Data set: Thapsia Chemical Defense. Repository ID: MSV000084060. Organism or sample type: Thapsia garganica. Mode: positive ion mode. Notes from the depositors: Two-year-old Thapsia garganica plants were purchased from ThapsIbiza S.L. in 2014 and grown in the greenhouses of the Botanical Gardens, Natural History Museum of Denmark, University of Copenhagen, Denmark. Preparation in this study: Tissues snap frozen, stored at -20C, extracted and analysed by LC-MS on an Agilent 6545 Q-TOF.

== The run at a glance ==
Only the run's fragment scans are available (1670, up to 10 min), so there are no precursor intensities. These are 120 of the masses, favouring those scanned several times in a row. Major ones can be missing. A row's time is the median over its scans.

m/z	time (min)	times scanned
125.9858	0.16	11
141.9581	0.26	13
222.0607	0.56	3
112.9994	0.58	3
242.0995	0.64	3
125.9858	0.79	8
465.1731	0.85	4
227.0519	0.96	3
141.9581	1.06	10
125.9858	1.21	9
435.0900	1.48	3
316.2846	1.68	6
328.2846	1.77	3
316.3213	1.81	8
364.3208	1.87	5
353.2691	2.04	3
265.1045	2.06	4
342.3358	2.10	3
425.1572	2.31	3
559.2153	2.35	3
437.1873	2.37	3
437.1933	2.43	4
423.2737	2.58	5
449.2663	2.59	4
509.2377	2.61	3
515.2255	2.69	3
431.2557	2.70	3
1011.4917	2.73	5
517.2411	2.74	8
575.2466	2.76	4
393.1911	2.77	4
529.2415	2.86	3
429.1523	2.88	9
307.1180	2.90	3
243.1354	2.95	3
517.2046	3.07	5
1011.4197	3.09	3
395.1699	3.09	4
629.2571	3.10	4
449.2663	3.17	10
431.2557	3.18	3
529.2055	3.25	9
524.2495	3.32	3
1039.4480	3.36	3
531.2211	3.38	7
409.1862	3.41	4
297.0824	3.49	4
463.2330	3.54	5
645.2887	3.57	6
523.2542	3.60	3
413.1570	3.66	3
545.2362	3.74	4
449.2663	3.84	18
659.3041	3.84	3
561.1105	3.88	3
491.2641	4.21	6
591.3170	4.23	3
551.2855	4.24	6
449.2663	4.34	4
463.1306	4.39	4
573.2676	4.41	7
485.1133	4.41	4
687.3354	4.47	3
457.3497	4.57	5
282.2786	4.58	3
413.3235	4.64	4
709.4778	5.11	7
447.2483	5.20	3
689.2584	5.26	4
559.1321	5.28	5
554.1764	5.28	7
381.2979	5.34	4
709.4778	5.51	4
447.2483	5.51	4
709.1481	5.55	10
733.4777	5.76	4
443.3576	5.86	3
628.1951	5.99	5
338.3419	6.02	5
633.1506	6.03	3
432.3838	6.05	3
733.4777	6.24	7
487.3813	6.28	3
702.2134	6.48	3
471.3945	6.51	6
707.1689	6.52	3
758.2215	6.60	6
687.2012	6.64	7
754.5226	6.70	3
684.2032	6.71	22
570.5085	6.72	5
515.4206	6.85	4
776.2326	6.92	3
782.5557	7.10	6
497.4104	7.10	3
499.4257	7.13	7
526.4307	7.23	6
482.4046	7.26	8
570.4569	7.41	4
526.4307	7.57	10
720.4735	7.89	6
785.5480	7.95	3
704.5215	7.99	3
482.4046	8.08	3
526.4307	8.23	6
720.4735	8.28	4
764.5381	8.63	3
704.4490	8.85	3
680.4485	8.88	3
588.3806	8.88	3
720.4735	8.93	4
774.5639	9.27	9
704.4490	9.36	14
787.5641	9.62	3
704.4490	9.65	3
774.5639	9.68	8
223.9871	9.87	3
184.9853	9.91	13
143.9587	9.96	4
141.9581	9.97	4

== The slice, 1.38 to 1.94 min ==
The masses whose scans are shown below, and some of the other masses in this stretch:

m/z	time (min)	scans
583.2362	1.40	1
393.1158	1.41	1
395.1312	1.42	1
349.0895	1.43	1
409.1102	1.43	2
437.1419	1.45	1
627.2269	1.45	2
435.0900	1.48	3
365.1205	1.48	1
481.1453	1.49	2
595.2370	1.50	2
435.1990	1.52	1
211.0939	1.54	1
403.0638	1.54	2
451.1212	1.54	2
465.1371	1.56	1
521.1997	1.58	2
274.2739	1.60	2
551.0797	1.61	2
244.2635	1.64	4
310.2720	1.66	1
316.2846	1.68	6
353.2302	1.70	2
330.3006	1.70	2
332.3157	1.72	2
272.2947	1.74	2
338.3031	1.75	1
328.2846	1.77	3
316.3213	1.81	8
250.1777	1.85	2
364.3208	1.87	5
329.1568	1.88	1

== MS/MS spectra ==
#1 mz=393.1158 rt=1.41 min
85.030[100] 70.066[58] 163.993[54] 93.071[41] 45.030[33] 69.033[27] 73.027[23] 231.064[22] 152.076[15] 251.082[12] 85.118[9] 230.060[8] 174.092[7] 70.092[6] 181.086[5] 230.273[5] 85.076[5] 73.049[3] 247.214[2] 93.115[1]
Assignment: Neutral losses: C6H10O5 to 231.064. Low-mass fragments fit 73.027 C3H5O2+.

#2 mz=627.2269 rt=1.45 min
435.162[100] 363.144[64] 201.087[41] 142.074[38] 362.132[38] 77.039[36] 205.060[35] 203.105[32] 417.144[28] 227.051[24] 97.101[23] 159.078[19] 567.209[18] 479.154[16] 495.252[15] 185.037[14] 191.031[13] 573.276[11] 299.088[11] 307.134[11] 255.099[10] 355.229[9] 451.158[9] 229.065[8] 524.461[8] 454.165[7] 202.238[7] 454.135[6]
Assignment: Best ion formula, uncertain: C29H39O15+. A better scan would help confirm this.
Fragment ions:
77.039 = C6H5+
97.101 = C7H13+
203.105 = C13H15O2+
229.065 = C17H9O+
255.099 = C16H15O3+
363.144 = C19H23O7+
435.162 = C22H27O9+
451.158 = C22H27O10+
479.154 = C23H27O11+
567.209 = C27H35O13+ (loss of C2H4O2)

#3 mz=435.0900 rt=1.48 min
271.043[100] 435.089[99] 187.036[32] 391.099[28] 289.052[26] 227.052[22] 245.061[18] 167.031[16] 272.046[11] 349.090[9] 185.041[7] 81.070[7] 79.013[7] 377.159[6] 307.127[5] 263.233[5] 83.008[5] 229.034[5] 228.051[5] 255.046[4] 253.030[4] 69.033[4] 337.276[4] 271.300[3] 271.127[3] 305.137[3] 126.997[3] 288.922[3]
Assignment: Likely formula C18H20O11 ([M+Na]+, ion C18H20NaO11+).
Fragment ions:
81.070 = C6H9+
167.031 = C6H8NaO4+
185.041 = C6H10NaO5+
187.036 = C9H8NaO3+
227.052 = C8H12NaO6+
229.034 = C9H9O7+
245.061 = C8H14NaO7+
255.046 = C9H12NaO7+
289.052 = C9H14NaO9+
391.099 = C17H20NaO9+ (loss of CO2)
435.089 = C18H20NaO11+ precursor

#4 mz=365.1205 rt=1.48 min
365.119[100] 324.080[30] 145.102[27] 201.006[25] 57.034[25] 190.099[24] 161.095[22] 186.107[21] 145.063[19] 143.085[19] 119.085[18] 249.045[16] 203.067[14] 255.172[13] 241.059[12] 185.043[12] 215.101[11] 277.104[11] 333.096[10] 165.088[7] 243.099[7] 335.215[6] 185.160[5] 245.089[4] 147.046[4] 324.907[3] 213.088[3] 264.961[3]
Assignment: Best ion formula, uncertain: C16H22NaO8+.
Fragment ions:
57.034 = C3H5O+
119.085 = C9H11+
143.085 = C11H11+
145.063 = C10H9O+
161.095 = C11H13O+
165.088 = C8H14NaO2+
190.099 = C12H14O2+•
203.067 = C10H12NaO3+
213.088 = C12H14NaO2+
324.080 = C13H17NaO8+•
333.096 = C15H18NaO7+ (loss of CH4O)
365.119 = C16H22NaO8+ precursor

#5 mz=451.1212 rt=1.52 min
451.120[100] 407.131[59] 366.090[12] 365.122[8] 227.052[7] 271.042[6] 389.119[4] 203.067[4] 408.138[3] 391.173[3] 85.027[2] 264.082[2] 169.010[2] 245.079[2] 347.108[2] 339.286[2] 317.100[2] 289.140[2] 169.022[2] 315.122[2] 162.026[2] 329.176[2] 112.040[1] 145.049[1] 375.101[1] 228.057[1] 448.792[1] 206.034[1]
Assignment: Likely formula C19H24O11 ([M+Na]+, ion C19H24NaO11+). Class: Organooxygen compounds.
Fragment ions:
85.027 = C2H6NaO2+
203.067 = C10H12NaO3+
227.052 = C8H12NaO6+
271.042 = C9H12NaO8+
365.122 = C18H21O8+ (loss of CH3NaO3)
366.090 = C15H19NaO9+•
389.119 = C18H22NaO8+ (loss of CH2O3)
407.131 = C18H24NaO9+ (loss of CO2)
451.120 = C19H24NaO11+ precursor

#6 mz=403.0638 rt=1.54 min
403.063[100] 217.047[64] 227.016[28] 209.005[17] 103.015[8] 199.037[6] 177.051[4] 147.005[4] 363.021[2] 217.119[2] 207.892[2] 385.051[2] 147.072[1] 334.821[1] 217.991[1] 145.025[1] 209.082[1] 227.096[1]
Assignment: Likely formula C17H16O10 ([M+Na]+, ion C17H16NaO10+).
Fragment ions:
103.015 = C5H4NaO+
147.005 = C6H4NaO3+
177.051 = C8H10NaO3+
199.037 = C10H8NaO3+
209.005 = C7H6NaO6+
227.016 = C7H8NaO7+
403.063 = C17H16NaO10+ precursor

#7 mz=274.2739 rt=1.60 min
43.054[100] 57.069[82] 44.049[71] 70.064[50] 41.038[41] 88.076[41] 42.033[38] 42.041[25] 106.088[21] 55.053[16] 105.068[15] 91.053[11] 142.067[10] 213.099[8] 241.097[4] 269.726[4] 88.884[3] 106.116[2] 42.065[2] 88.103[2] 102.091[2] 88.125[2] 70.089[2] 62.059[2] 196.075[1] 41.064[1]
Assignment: Likely formula C16H35NO2 ([M+H]+, ion C16H36NO2+).
Fragment ions:
41.038 = C3H5+
42.033 = C2H4N+
43.054 = C3H7+
44.049 = C2H6N+
55.053 = C4H7+
57.069 = C4H9+
70.064 = C4H8N+
88.076 = C4H10NO+
Chance of each structure:
Lauryldiethanolamine, CCCCCCCCCCCCN(CCO)CCO as [M+H]+ 0.25
Palmitic acid, CCCCCCCCCCCCCCCC(=O)O as [M+NH4]+ 0.04
none of these 0.71

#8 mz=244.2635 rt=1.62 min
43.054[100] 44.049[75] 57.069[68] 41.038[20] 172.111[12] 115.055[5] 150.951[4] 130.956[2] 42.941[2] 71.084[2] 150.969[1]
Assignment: Likely formula C15H33NO ([M+H]+, ion C15H34NO+).
Fragment ions:
41.038 = C3H5+
43.054 = C3H7+
44.049 = C2H6N+
57.069 = C4H9+
Chance of each structure for C15H33NO [M+H]+:
2-(tridecan-2-ylamino)ethanol, CCCCCCCCCCCC(C)NCCO 0.45
2-tridecoxyethanamine, CCCCCCCCCCCCCOCCN 0.05
none of these 0.50

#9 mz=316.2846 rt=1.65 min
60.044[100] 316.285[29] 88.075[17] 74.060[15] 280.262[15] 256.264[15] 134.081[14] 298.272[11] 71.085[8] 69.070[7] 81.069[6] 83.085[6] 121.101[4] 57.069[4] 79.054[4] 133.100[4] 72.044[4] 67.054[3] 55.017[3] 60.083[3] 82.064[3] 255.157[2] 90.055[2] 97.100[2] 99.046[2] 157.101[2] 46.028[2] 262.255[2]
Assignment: Likely formula C18H37NO3 ([M+H]+, ion C18H38NO3+).
Fragment ions:
57.069 = C4H9+
60.044 = C2H6NO+
69.070 = C5H9+
71.085 = C5H11+
74.060 = C3H8NO+
81.069 = C6H9+
83.085 = C6H11+
88.075 = C4H10NO+
121.101 = C9H13+
134.081 = C5H12NO3+
256.264 = C16H34NO+ (loss of C2H4O2)
280.262 = C18H34NO+ (loss of 2 H2O)
298.272 = C18H36NO2+ (loss of H2O)
316.285 = C18H38NO3+ precursor

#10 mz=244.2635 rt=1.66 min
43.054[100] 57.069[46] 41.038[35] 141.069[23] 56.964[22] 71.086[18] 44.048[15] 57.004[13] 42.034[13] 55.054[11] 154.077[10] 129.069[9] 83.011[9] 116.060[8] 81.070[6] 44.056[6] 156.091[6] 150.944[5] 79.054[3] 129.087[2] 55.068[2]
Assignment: Likely formula C15H33NO ([M+H]+, ion C15H34NO+).
Fragment ions:
41.038 = C3H5+
42.034 = C2H4N+
43.054 = C3H7+
55.054 = C4H7+
57.069 = C4H9+
71.086 = C5H11+
81.070 = C6H9+
Chance of each structure for C15H33NO [M+H]+:
2-(tridecan-2-ylamino)ethanol, CCCCCCCCCCCC(C)NCCO 0.45
2-tridecoxyethanamine, CCCCCCCCCCCCCOCCN 0.05
none of these 0.50

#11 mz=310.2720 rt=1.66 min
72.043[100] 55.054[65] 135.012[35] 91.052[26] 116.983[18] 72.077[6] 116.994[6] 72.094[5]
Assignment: Best ion formula, uncertain: C17H37NNaO2+. Another ion of the same compound would help confirm this.
Fragment ions:
55.054 = C4H7+
72.043 = C3H6NO+

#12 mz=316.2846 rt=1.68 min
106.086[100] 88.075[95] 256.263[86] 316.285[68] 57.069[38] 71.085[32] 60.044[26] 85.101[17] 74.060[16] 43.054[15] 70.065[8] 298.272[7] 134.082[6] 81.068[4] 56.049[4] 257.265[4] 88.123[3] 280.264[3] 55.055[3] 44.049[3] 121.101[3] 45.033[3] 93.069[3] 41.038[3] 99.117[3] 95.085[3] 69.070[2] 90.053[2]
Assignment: Composition C18H38NO3+; not identified further.
Fragment ions:
43.054 = C3H7+
57.069 = C4H9+
60.044 = C2H6NO+
70.065 = C4H8N+
71.085 = C5H11+
74.060 = C3H8NO+
85.101 = C6H13+
88.075 = C4H10NO+
106.086 = C4H12NO2+
134.082 = C5H12NO3+
256.263 = C16H34NO+ (loss of C2H4O2)
298.272 = C18H36NO2+ (loss of H2O)
316.285 = C18H38NO3+ precursor
Chance of each structure for C18H37NO3 [M+H]+:
N,N-bis(2-hydroxyethyl)tetradecanamide, CCCCCCCCCCCCCC(=O)N(CCO)CCO 0.25
none of these 0.75

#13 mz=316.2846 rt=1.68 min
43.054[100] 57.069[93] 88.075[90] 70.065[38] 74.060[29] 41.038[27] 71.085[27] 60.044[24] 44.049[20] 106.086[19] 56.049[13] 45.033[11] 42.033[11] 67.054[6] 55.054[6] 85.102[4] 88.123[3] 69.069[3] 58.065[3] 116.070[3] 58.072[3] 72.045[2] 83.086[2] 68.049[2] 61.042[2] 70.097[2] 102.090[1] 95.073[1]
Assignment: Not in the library, but it fragments like 2,2'-(Tetradecylimino)diethanol (CCCCCCCCCCCCCCN(CCO)CCO) offset by +13.9793 = +O -H2. Likely C18H37NO3, observed as [M+H]+. Suggests CH2 oxidized to a carbonyl.
Fragment ions:
41.038 = C3H5+
42.033 = C2H4N+
43.054 = C3H7+
44.049 = C2H6N+
45.033 = C2H5O+
55.054 = C4H7+
56.049 = C3H6N+
57.069 = C4H9+
58.065 = C3H8N+
60.044 = C2H6NO+
68.049 = C4H6N+
69.069 = C5H9+
70.065 = C4H8N+
71.085 = C5H11+
72.045 = C3H6NO+
85.102 = C6H13+
88.075 = C4H10NO+
106.086 = C4H12NO2+
116.070 = C5H10NO2+

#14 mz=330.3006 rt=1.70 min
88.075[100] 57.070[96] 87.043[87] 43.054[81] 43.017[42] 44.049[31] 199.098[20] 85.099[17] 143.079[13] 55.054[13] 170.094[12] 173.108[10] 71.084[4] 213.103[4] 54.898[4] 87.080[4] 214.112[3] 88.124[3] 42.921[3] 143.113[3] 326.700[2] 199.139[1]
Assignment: Likely formula C19H39NO3 ([M+H]+, ion C19H40NO3+).
Fragment ions:
43.017 = C2H3O+
43.054 = C3H7+
44.049 = C2H6N+
55.054 = C4H7+
57.070 = C4H9+
71.084 = C5H11+
87.043 = C4H7O2+
88.075 = C4H10NO+
Chance of each structure for C19H39NO3 [M+H]+:
CCCCCCCCCCCCCN(CCO)CCOC(C)=O (in silico) 0.11
none of these 0.89

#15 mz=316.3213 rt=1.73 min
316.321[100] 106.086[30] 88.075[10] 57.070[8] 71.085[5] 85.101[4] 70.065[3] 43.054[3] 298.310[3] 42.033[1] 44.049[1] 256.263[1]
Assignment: Composition C19H42NO2+; not identified further.
Fragment ions:
43.054 = C3H7+
57.070 = C4H9+
71.085 = C5H11+
85.101 = C6H13+
298.310 = C19H40NO+ (loss of H2O)
316.321 = C19H42NO2+ precursor

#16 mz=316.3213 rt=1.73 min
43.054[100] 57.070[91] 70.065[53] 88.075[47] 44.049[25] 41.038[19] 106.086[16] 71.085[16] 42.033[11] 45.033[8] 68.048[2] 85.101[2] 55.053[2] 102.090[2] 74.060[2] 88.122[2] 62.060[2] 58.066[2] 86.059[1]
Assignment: Likely formula C19H41NO2 ([M+H]+, ion C19H42NO2+). Class: Organonitrogen compounds.
Fragment ions:
41.038 = C3H5+
42.033 = C2H4N+
43.054 = C3H7+
44.049 = C2H6N+
45.033 = C2H5O+
57.070 = C4H9+
70.065 = C4H8N+
71.085 = C5H11+
88.075 = C4H10NO+
106.086 = C4H12NO2+
Chance of each structure for C19H41NO2 [M+H]+:
2-[2-hydroxyethyl(pentadecyl)amino]ethanol, CCCCCCCCCCCCCCCN(CCO)CCO 0.44
2-[2-hydroxyethyl(13-methyltetradecyl)amino]ethanol, CC(C)CCCCCCCCCCCCN(CCO)CCO 0.04
none of these 0.52

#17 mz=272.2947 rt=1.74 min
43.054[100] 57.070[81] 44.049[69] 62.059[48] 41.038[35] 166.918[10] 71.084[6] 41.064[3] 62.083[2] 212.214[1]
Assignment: Likely formula C17H37NO ([M+H]+, ion C17H38NO+).
Fragment ions:
41.038 = C3H5+
43.054 = C3H7+
44.049 = C2H6N+
57.070 = C4H9+
62.059 = C2H8NO+
Chance of each structure for C17H37NO [M+H]+:
CCCCCCCCCCCCCC(C)NCCO (in silico) 0.10
none of these 0.90

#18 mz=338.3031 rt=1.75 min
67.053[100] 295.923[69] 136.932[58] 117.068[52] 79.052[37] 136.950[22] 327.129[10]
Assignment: Comes out with scan 16, and together they fit one molecule, C19H41NO2, as [M+H]+ there and [M+Na]+ here. That would make the ion C19H41NNaO2+.
Fragment ions:
67.053 = C5H7+

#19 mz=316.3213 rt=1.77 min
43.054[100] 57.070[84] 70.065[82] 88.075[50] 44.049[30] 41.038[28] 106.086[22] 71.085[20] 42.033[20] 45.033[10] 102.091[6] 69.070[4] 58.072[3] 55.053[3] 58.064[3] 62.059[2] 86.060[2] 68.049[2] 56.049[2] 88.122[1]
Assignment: Likely formula C19H41NO2 ([M+H]+, ion C19H42NO2+). Class: Organonitrogen compounds.
Fragment ions:
41.038 = C3H5+
42.033 = C2H4N+
43.054 = C3H7+
44.049 = C2H6N+
45.033 = C2H5O+
57.070 = C4H9+
70.065 = C4H8N+
71.085 = C5H11+
88.075 = C4H10NO+
102.091 = C5H12NO+
106.086 = C4H12NO2+
Chance of each structure for C19H41NO2 [M+H]+:
2-[2-hydroxyethyl(pentadecyl)amino]ethanol, CCCCCCCCCCCCCCCN(CCO)CCO 0.44
2-[2-hydroxyethyl(13-methyltetradecyl)amino]ethanol, CC(C)CCCCCCCCCCCCN(CCO)CCO 0.04
none of these 0.52

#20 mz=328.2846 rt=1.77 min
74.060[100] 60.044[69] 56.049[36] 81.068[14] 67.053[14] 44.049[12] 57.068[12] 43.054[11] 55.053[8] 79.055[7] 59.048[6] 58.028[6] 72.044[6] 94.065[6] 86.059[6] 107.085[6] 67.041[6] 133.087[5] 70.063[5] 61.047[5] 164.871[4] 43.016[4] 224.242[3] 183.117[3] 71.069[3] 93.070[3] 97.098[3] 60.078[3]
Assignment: Likely formula C19H37NO3 ([M+H]+, ion C19H38NO3+).
Fragment ions:
43.054 = C3H7+
44.049 = C2H6N+
55.053 = C4H7+
56.049 = C3H6N+
58.028 = C2H4NO+
59.048 = C3H7O+
60.044 = C2H6NO+
67.053 = C5H7+
72.044 = C3H6NO+
74.060 = C3H8NO+
79.055 = C6H7+
86.059 = C4H8NO+
94.065 = C6H8N+
107.085 = C8H11+

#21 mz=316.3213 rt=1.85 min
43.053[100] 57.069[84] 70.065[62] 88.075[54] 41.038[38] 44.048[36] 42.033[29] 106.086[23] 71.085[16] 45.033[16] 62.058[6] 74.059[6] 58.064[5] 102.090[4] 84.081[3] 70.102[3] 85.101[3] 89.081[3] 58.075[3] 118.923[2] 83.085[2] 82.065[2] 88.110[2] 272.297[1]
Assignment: Level 3: related to the [M+H]+ ion of 2,2'-(Tetradecylimino)diethanol, CCCCCCCCCCCCCCN(CCO)CCO, with +CH2 (+14.0157 Da). That gives C19H41NO2 ([M+H]+). Most simply one more CH2 (methylated form or homolog), position undetermined.
Fragment ions:
41.038 = C3H5+
42.033 = C2H4N+
43.053 = C3H7+
44.048 = C2H6N+
45.033 = C2H5O+
57.069 = C4H9+
58.064 = C3H8N+
70.065 = C4H8N+
71.085 = C5H11+
82.065 = C5H8N+
83.085 = C6H11+
84.081 = C5H10N+
85.101 = C6H13+
88.075 = C4H10NO+
102.090 = C5H12NO+
106.086 = C4H12NO2+

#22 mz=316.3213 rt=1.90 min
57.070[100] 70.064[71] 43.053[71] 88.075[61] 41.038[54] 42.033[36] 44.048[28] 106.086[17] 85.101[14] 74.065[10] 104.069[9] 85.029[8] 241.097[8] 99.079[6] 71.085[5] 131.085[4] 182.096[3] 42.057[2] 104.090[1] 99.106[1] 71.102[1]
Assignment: Likely formula C19H41NO2 ([M+H]+, ion C19H42NO2+). Class: Organonitrogen compounds.
Fragment ions:
41.038 = C3H5+
42.033 = C2H4N+
43.053 = C3H7+
44.048 = C2H6N+
57.070 = C4H9+
70.064 = C4H8N+
71.085 = C5H11+
85.101 = C6H13+
88.075 = C4H10NO+
104.069 = C4H10NO2+
106.086 = C4H12NO2+
Chance of each structure for C19H41NO2 [M+H]+:
2-[2-hydroxyethyl(pentadecyl)amino]ethanol, CCCCCCCCCCCCCCCN(CCO)CCO 0.44
2-[2-hydroxyethyl(13-methyltetradecyl)amino]ethanol, CC(C)CCCCCCCCCCCCN(CCO)CCO 0.04
none of these 0.52

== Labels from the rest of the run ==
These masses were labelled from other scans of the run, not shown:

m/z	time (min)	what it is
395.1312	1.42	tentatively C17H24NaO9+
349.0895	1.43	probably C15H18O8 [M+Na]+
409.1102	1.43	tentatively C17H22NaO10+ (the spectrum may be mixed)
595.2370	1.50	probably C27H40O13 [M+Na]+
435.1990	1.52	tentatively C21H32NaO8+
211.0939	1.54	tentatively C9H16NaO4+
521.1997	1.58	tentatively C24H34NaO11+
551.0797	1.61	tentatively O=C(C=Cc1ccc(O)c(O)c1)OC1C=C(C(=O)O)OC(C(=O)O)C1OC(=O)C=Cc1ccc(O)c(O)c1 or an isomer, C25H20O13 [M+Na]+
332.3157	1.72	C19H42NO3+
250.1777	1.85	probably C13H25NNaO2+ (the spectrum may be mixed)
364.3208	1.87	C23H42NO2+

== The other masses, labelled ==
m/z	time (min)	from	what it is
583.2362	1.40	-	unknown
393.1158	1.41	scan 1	unknown
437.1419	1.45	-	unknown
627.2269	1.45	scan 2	tentatively C29H39O15+
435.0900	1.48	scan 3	probably C18H20O11 [M+Na]+
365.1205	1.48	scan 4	tentatively C16H22NaO8+
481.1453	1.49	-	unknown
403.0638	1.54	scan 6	probably C17H16O10 [M+Na]+
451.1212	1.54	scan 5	probably C19H24O11 [M+Na]+
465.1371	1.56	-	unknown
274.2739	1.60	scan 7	probably C16H35NO2 [M+H]+
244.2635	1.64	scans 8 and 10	probably C15H33NO [M+H]+
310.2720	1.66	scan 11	tentatively C17H37NNaO2+
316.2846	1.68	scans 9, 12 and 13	probably C18H37NO3 [M+H]+
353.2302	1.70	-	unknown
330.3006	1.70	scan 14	probably C19H39NO3 [M+H]+
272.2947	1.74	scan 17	probably C17H37NO [M+H]+
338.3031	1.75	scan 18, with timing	probably [M+Na]+ of the molecule that gives 316.3213 (C19H41NO2)
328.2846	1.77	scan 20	probably C19H37NO3 [M+H]+
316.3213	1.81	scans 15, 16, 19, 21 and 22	probably C19H41NO2 [M+H]+
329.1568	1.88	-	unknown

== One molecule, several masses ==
- At 1.81 min, 2 masses probably come from one molecule, C19H41NO2: 316.3213 [M+H]+ and 338.3031 [M+Na]+.